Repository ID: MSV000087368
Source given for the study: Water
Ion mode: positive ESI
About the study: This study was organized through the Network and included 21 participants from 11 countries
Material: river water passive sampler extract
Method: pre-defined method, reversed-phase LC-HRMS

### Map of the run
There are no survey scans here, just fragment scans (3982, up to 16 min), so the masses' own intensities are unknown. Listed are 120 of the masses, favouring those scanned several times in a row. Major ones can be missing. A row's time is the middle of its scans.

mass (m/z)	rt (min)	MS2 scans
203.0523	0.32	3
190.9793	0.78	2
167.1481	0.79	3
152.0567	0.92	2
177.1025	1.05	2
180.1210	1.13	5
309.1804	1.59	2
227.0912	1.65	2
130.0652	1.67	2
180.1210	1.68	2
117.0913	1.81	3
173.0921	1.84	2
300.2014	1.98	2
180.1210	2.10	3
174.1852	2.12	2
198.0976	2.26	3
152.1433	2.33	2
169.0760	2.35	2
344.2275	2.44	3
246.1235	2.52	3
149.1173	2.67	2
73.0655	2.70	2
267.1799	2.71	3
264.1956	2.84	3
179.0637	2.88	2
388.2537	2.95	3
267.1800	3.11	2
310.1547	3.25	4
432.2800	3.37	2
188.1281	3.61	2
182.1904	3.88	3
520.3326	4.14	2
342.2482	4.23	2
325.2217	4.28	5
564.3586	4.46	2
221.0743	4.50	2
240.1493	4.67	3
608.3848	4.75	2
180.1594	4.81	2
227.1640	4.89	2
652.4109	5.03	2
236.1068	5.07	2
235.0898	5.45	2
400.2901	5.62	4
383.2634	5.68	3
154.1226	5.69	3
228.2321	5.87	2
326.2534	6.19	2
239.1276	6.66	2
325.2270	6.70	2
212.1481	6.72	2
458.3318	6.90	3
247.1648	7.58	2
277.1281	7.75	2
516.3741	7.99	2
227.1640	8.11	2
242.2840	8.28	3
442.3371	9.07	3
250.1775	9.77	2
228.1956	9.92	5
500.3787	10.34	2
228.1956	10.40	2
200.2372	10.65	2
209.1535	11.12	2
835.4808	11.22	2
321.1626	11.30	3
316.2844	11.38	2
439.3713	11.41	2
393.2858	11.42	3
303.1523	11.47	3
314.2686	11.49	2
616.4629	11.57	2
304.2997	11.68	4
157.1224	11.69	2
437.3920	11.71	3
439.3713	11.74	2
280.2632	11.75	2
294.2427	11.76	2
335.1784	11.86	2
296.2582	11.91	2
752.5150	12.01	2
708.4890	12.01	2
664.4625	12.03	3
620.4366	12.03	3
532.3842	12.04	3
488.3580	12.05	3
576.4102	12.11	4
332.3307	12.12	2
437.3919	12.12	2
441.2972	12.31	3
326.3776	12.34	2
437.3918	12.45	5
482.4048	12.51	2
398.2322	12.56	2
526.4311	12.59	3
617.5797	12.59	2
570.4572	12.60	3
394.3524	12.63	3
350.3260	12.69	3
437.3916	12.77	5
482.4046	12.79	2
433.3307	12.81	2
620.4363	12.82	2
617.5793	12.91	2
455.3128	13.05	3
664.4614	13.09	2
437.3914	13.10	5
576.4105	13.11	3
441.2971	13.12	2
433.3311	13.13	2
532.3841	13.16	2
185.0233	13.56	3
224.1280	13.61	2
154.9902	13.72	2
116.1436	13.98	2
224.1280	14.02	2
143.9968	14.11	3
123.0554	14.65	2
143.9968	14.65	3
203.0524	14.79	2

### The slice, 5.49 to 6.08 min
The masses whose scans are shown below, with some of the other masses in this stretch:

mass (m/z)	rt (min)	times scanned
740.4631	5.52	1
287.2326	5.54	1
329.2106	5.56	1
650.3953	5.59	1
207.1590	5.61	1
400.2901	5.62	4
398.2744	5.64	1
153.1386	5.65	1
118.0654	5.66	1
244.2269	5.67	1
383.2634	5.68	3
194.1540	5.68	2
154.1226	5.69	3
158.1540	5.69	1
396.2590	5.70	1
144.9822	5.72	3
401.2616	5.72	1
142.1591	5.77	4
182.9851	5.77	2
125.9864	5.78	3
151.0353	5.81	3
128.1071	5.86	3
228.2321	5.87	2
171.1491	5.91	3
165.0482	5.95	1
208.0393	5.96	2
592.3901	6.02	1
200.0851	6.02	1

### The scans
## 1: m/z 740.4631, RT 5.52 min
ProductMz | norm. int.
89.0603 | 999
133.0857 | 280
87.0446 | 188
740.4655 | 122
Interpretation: [M+NH4]+ of C32H66O17, probably HO-PEG16-OH, OCCOCCOCCOCCOCCOCCOCCOCCOCCOCCOCCOCCOCCOCCOCCOCCO. Confidence 0.83.
Candidates for C32H66O17 [M+NH4]+, with the chance of each: 83% HO-PEG16-OH, OCCOCCOCCOCCOCCOCCOCCOCCOCCOCCOCCOCCOCCOCCOCCOCCO | 17% other
Assigned peaks: 87.0446 = C4H7O2+ | 89.0603 = C4H9O2+ (*CCOCCO) | 133.0857 = C6H13O3+ (*CCOCCOCCO) | 740.4655 = C32H70NO17+ precursor

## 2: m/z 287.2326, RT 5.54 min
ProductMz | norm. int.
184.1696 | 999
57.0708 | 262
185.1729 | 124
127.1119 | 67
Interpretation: [M+H]+ of C15H30N2O3, probably carboxymethyl-dimethyl-[3-(octanoylamino)propyl]azanium, CCCCCCCC(=O)NCCC[N+](C)(C)CC(=O)[O-]. Confidence 0.72.
Candidates for C15H30N2O3 [M+H]+, with the chance of each: 72% carboxymethyl-dimethyl-[3-(octanoylamino)propyl]azanium, CCCCCCCC(=O)NCCC[N+](C)(C)CC(=O)[O-] | 28% other
Assigned peaks: 57.0708 = C4H9+ (*CCCC) | 127.1119 = C8H15O+ (*C(=O)CCCCCCC) | 184.1696 = C11H22NO+ (*CCCNC(=O)CCCCCCC)

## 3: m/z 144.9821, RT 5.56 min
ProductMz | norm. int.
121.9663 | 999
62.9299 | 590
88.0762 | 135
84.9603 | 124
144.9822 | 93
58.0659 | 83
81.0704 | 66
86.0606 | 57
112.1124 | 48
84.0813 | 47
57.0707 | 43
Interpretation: Reads as iron adduct ion (FeC3H7NO2+). This scan alone may not settle the call. Confidence 0.95.

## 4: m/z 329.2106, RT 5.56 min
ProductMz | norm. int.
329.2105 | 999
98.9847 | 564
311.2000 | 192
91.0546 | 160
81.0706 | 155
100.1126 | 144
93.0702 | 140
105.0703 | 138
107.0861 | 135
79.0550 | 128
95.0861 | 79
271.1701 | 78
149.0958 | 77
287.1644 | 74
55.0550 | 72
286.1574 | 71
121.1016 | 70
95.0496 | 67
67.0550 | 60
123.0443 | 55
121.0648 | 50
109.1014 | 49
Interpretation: Likely formula C21H28O3 ([M+H]+, ion C21H29O3+). Confidence 0.74. Class: Benzopyrans.
Candidates for C21H28O3 [M+H]+, with the chance of each: 11% CCCCCc1cc(O)c2c(c1)OC(C)(C)C1=C2CC(C)CC1=O | 5% CCCCCc1cc(O)c2c(c1)OC(C)(C)C1=C2C(=O)C(C)CC1 | 84% other
Assigned peaks: 55.0550 = C4H7+ | 67.0550 = C5H7+ | 79.0550 = C6H7+ | 81.0706 = C6H9+ | 91.0546 = C7H7+ | 93.0702 = C7H9+ | 95.0496 = C6H7O+ | 95.0861 = C7H11+ | 105.0703 = C8H9+ | 107.0861 = C8H11+ | 109.1014 = C8H13+ | 121.0648 = C8H9O+ | 121.1016 = C9H13+ | 123.0443 = C7H7O2+ | 149.0958 = C10H13O+ | 271.1701 = C18H23O2+ | 286.1574 = C18H22O3+• | 287.1644 = C18H23O3+ | 329.2105 = C21H29O3+ precursor

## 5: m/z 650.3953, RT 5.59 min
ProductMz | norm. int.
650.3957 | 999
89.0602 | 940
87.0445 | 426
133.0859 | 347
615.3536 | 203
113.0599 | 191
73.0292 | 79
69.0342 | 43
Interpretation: Likely formula C28H56O15 ([M+NH4]+, ion C28H60NO15+). Confidence 0.88.
Candidates, with the chance of each: 24% COC(=O)CCOCCOCCOCCOCCOCCOCCOCCOCCOCCOCCOCCOCCO as [M+NH4]+ | 9% CC(=O)OCCOCCOCCOCCOCCOCCOCCOCCOCCOCCOCCOCCOCCO as [M+NH4]+ | 7% NOCCOCCOCCOCCOCCOCCOCCOCCOCCOCCOCCOCCOCCOCCO as [M+H]+ | 3% O=CCOCCOCCOCCOCCOCCOCCOCCOCCOCCOCCOCCOCCOCCO as [M+NH4]+ (in silico) | 57% other
Assigned peaks: 69.0342 = C4H5O+ | 73.0292 = C3H5O2+ | 87.0445 = C4H7O2+ | 89.0602 = C4H9O2+ | 113.0599 = C6H9O2+ | 133.0859 = C6H13O3+ | 650.3957 = C28H60NO15+ precursor

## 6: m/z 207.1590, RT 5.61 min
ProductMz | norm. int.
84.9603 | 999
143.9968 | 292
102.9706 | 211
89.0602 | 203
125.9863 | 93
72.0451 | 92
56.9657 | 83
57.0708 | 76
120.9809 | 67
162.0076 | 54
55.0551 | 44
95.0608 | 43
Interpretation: Tentative composition C10H23O4+. This spectrum alone may not be enough to confirm it. Much of the strong signal is not assigned to this ion.

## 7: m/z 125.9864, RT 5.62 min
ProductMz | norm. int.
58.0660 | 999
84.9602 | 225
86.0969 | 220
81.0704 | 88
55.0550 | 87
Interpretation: No annotation.

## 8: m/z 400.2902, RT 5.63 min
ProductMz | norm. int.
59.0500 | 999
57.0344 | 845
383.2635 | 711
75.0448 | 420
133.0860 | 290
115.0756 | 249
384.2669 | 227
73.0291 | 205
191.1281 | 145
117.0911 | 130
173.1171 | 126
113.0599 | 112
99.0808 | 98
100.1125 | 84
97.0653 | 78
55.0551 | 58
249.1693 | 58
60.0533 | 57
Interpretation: Likely formula C18H38O8 ([M+NH4]+, ion C18H42NO8+). Confidence 0.98.
Assigned peaks: 55.0551 = C4H7+ | 57.0344 = C3H5O+ | 59.0500 = C3H7O+ | 73.0291 = C3H5O2+ | 75.0448 = C3H7O2+ | 97.0653 = C6H9O+ | 99.0808 = C6H11O+ | 113.0599 = C6H9O2+ | 115.0756 = C6H11O2+ | 117.0911 = C6H13O2+ | 133.0860 = C6H13O3+ | 173.1171 = C9H17O3+ | 191.1281 = C9H19O4+

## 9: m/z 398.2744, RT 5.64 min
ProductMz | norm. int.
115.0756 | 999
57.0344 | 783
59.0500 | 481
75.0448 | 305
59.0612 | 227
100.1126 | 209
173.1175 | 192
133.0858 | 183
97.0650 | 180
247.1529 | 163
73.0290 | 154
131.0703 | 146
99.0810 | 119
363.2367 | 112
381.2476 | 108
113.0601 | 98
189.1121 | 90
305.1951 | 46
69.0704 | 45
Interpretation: Composition C18H40NO8+; not identified further. Confidence 0.99.
Assigned peaks: 57.0344 = C3H5O+ | 59.0500 = C3H7O+ | 69.0704 = C5H9+ | 73.0290 = C3H5O2+ | 75.0448 = C3H7O2+ | 97.0650 = C6H9O+ | 99.0810 = C6H11O+ | 113.0601 = C6H9O2+ | 115.0756 = C6H11O2+ | 131.0703 = C6H11O3+ | 133.0858 = C6H13O3+ | 173.1175 = C9H17O3+ | 189.1121 = C9H17O4+

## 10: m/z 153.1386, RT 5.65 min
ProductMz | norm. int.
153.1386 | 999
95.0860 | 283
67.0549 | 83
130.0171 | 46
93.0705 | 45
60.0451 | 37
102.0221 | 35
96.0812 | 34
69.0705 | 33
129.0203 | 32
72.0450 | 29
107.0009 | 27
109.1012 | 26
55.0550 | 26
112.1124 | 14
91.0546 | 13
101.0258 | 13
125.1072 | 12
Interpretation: Composition C9H17N2+; not identified further. Confidence 1.00.
Assigned peaks: 55.0550 = C4H7+ | 67.0549 = C5H7+ | 69.0705 = C5H9+ | 93.0705 = C7H9+ | 95.0860 = C7H11+ | 96.0812 = C6H10N+ | 109.1012 = C8H13+ | 112.1124 = C7H14N+ | 125.1072 = C7H13N2+ | 153.1386 = C9H17N2+ precursor

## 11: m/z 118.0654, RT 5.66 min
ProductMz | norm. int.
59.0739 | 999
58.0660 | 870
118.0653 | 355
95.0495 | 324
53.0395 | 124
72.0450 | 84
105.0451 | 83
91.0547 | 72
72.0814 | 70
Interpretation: Composition C8H8N+; not identified further.

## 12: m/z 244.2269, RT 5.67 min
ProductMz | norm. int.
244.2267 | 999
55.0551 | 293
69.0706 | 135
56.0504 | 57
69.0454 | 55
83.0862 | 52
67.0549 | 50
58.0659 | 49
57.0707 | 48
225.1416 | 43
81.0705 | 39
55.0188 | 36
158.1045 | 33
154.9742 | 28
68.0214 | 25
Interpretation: Likely formula C14H29NO2 ([M+H]+, ion C14H30NO2+). Confidence 0.71.
Assigned peaks: 55.0188 = C3H3O+ | 55.0551 = C4H7+ | 56.0504 = C3H6N+ | 57.0707 = C4H9+ | 58.0659 = C3H8N+ | 67.0549 = C5H7+ | 69.0706 = C5H9+ | 81.0705 = C6H9+ | 83.0862 = C6H11+ | 244.2267 = C14H30NO2+ precursor

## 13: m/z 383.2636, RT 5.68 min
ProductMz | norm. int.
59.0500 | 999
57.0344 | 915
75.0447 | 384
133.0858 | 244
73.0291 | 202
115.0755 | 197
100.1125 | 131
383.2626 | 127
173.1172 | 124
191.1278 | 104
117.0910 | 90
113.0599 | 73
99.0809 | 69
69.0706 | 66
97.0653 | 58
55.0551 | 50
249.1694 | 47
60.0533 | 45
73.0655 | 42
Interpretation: Comes out with scan 8, and together they fit one molecule, C18H38O8, as [M+NH4]+ there and [M+H]+ here. That would make the ion C18H39O8+.
Assigned peaks: 55.0551 = C4H7+ | 57.0344 = C3H5O+ | 59.0500 = C3H7O+ | 69.0706 = C5H9+ | 73.0291 = C3H5O2+ | 73.0655 = C4H9O+ | 75.0447 = C3H7O2+ | 97.0653 = C6H9O+ | 99.0809 = C6H11O+ | 113.0599 = C6H9O2+ | 115.0755 = C6H11O2+ | 117.0910 = C6H13O2+ | 133.0858 = C6H13O3+ | 173.1172 = C9H17O3+ | 191.1278 = C9H19O4+ | 249.1694 = C12H25O5+ | 383.2626 = C18H39O8+ precursor

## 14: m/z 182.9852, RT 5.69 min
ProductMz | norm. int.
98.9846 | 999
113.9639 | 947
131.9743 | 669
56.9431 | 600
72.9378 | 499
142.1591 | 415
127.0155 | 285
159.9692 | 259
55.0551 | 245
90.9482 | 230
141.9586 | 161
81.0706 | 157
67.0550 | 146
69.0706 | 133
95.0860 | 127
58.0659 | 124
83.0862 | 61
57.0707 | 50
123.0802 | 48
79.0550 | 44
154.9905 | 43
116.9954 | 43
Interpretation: Reads as inorganic or metal-containing ion. This scan alone may not settle the call. Confidence 0.78.

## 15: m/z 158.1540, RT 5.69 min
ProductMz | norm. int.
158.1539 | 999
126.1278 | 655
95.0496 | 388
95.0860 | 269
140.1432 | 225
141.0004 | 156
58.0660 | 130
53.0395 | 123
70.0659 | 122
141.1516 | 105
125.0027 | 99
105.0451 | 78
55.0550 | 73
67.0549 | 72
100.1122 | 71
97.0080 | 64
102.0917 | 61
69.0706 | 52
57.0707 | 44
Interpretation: Tentative composition C9H20NO+. Confidence 0.59.
Assigned peaks: 53.0395 = C4H5+ | 55.0550 = C4H7+ | 57.0707 = C4H9+ | 58.0660 = C3H8N+ | 67.0549 = C5H7+ | 69.0706 = C5H9+ | 70.0659 = C4H8N+ | 95.0860 = C7H11+ | 100.1122 = C6H14N+ | 102.0917 = C5H12NO+ | 126.1278 = C8H16N+ | 140.1432 = C9H18N+ | 158.1539 = C9H20NO+ precursor

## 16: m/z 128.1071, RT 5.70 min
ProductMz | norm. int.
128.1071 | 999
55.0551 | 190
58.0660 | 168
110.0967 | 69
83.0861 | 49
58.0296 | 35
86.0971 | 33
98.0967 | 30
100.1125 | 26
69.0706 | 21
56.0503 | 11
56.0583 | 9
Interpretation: Likely formula C7H13NO ([M+H]+, ion C7H14NO+). Confidence 0.88.
Candidates for C7H13NO [M+H]+, with the chance of each: 7% azepane-1-carbaldehyde, O=CN1CCCCCC1 | 3% azocan-2-one, O=C1CCCCCCN1 | 90% other
Assigned peaks: 55.0551 = C4H7+ | 56.0503 = C3H6N+ | 58.0296 = C2H4NO+ | 58.0660 = C3H8N+ | 69.0706 = C5H9+ | 83.0861 = C6H11+ | 86.0971 = C5H12N+ | 98.0967 = C6H12N+ | 100.1125 = C6H14N+ | 110.0967 = C7H12N+ | 128.1071 = C7H14NO+ precursor

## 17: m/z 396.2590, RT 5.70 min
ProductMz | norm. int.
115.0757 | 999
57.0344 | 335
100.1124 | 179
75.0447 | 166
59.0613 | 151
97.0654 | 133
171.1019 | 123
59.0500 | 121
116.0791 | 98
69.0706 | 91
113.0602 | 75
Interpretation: Likely formula C18H34O8 ([M+NH4]+, ion C18H38NO8+). Confidence 0.93.
Assigned peaks: 57.0344 = C3H5O+ | 59.0500 = C3H7O+ | 69.0706 = C5H9+ | 75.0447 = C3H7O2+ | 97.0654 = C6H9O+ | 113.0602 = C6H9O2+ | 115.0757 = C6H11O2+ | 171.1019 = C9H15O3+

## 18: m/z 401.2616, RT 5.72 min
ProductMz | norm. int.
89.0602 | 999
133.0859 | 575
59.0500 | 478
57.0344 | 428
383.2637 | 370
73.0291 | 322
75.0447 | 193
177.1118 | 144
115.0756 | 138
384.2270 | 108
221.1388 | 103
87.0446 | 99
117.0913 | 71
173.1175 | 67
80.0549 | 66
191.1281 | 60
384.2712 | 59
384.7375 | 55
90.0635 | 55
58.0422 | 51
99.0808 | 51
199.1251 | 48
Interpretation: By mass alone: 173.1175 C9H17O3+, 133.0859 C6H13O3+, 117.0913 C6H13O2+, 115.0756 C6H11O2+, 99.0808 C6H11O+, 89.0602 C4H9O2+, 87.0446 C4H7O2+.

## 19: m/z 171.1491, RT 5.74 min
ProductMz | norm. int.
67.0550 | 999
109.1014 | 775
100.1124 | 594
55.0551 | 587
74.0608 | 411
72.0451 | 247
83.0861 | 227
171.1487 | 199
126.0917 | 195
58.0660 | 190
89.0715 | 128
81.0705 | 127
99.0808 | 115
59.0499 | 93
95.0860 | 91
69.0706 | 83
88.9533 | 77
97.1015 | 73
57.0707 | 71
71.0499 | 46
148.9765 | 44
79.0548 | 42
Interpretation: Likely formula C9H18N2O ([M+H]+, ion C9H19N2O+). Confidence 0.76.
Assigned peaks: 55.0551 = C4H7+ | 57.0707 = C4H9+ | 58.0660 = C3H8N+ | 59.0499 = C3H7O+ | 67.0550 = C5H7+ | 69.0706 = C5H9+ | 71.0499 = C4H7O+ | 72.0451 = C3H6NO+ | 74.0608 = C3H8NO+ | 79.0548 = C6H7+ | 81.0705 = C6H9+ | 83.0861 = C6H11+ | 89.0715 = C3H9N2O+ | 95.0860 = C7H11+ | 97.1015 = C7H13+ | 99.0808 = C6H11O+ | 100.1124 = C6H14N+ | 109.1014 = C8H13+ | 126.0917 = C7H12NO+ | 171.1487 = C9H19N2O+ precursor

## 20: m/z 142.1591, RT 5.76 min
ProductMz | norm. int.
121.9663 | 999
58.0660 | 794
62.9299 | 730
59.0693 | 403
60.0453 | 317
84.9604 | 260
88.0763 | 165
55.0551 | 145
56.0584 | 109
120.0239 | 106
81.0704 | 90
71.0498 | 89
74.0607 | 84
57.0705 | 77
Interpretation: Composition C9H20N+; not identified further. This scan alone may not settle the call. Much of the strong signal is not assigned to this ion.

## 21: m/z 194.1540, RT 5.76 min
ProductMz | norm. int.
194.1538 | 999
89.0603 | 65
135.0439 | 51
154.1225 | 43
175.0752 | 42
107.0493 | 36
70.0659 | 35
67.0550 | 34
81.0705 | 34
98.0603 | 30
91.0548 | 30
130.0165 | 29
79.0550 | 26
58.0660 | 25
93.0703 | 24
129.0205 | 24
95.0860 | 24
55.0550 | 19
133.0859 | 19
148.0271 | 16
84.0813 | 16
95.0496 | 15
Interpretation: Tentative composition C12H20NO+. This spectrum alone may not be enough to confirm it. Confidence 0.83.
Candidates for C12H19NO [M+H]+, with the chance of each: 12% 1-azatricyclo[7.3.1.05,13]tridecan-2-one, O=C1CCC2CCCC3CCCN1C32 | 88% other
Assigned peaks: 55.0550 = C4H7+ | 58.0660 = C3H8N+ | 67.0550 = C5H7+ | 70.0659 = C4H8N+ | 79.0550 = C6H7+ | 81.0705 = C6H9+ | 84.0813 = C5H10N+ | 91.0548 = C7H7+ | 93.0703 = C7H9+ | 95.0496 = C6H7O+ | 95.0860 = C7H11+ | 98.0603 = C5H8NO+ | 107.0493 = C7H7O+ | 154.1225 = C9H16NO+ | 194.1538 = C12H20NO+ precursor

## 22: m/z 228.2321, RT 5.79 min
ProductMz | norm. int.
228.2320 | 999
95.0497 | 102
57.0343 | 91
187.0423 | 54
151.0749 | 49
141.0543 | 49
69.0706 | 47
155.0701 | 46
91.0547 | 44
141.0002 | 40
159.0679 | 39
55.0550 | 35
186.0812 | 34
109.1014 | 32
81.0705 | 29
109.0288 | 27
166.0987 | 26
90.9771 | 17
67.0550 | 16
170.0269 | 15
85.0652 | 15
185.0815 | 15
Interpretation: Tentative composition C14H30NO+. This spectrum alone may not be enough to confirm it.

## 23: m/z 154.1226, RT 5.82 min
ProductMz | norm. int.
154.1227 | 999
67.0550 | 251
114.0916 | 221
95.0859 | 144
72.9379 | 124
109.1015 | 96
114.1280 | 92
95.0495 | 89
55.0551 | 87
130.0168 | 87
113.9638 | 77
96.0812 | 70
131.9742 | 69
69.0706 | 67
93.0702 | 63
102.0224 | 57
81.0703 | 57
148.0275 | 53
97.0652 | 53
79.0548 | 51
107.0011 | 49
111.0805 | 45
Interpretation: Composition C9H16NO+; not identified further. Confidence 0.97.
Assigned peaks: 55.0551 = C4H7+ | 67.0550 = C5H7+ | 69.0706 = C5H9+ | 79.0548 = C6H7+ | 81.0703 = C6H9+ | 93.0702 = C7H9+ | 95.0495 = C6H7O+ | 95.0859 = C7H11+ | 96.0812 = C6H10N+ | 97.0652 = C6H9O+ | 109.1015 = C8H13+ | 111.0805 = C7H11O+ | 114.0916 = C6H12NO+ | 154.1227 = C9H16NO+ precursor

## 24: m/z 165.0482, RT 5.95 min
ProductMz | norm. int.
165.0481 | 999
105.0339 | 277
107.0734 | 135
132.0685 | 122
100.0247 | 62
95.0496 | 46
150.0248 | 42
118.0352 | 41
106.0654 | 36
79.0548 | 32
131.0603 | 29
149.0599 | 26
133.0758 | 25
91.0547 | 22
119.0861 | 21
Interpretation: Likely formula C8H8N2S ([M+H]+, ion C8H9N2S+).

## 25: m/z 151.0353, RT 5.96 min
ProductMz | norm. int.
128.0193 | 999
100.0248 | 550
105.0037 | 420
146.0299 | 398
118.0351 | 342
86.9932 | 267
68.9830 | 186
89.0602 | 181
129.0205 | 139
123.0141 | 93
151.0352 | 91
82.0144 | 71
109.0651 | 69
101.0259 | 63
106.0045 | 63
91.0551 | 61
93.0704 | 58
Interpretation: Reads as magnesium adduct ion (MgC5H7N2O2+). Confidence 0.79.

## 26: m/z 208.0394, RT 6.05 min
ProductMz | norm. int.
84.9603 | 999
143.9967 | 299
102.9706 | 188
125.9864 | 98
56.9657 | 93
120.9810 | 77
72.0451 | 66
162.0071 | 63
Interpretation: Reads as inorganic or metal-containing ion. Confidence 0.80.

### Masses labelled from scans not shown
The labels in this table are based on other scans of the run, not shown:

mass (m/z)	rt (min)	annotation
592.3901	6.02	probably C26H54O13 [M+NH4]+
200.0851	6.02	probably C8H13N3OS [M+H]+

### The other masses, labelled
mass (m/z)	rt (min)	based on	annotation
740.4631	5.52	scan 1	likely HO-PEG16-OH, C32H66O17 [M+NH4]+, usually a lab contaminant
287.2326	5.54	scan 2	likely carboxymethyl-dimethyl-[3-(octanoylamino)propyl]azanium, C15H30N2O3 [M+H]+, usually a lab contaminant
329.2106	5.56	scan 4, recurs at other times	probably C21H28O3 [M+H]+ (perhaps background, or a peak's tail)
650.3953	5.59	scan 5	probably C28H56O15 [M+NH4]+, in a PEG-type series, so probably a contaminant
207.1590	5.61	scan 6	tentatively C10H23O4+ (the spectrum may be mixed)
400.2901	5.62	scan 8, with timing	probably [M+NH4]+ of the molecule that gives 383.2634 (C18H38O8)
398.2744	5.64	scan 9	C18H40NO8+
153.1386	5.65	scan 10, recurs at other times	C9H17N2+ (perhaps background, or a peak's tail)
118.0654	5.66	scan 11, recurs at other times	probably C8H8N+ (perhaps background, or a peak's tail)
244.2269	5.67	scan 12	probably C14H29NO2 [M+H]+
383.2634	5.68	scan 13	probably C18H38O8 [M+H]+
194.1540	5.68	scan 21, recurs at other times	tentatively C12H20NO+ (perhaps background, or a peak's tail)
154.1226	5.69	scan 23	C9H16NO+
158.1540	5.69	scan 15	tentatively C9H20NO+
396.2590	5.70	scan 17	probably C18H34O8 [M+NH4]+
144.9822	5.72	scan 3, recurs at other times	probably an iron adduct ion (perhaps background, or a peak's tail)
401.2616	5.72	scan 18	unknown
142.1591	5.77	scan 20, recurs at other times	probably C9H20N+ (the spectrum may be mixed) (perhaps background, or a peak's tail)
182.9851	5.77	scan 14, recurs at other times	probably an inorganic or metal-containing ion (perhaps background, or a peak's tail)
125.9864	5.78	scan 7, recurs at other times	unknown (perhaps background, or a peak's tail)
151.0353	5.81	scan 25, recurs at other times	probably a magnesium adduct ion (perhaps background, or a peak's tail)
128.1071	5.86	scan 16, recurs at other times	probably C7H13NO [M+H]+ (perhaps background, or a peak's tail)
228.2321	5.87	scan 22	tentatively C14H30NO+
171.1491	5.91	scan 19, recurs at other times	probably C9H18N2O [M+H]+ (perhaps background, or a peak's tail)
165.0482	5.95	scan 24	probably C8H8N2S [M+H]+
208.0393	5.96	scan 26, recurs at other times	probably an inorganic or metal-containing ion (perhaps background, or a peak's tail)

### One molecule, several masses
- At 5.68 min, 2 masses probably come from one molecule, C18H38O8: 383.2634 [M+H]+ and 400.2901 [M+NH4]+.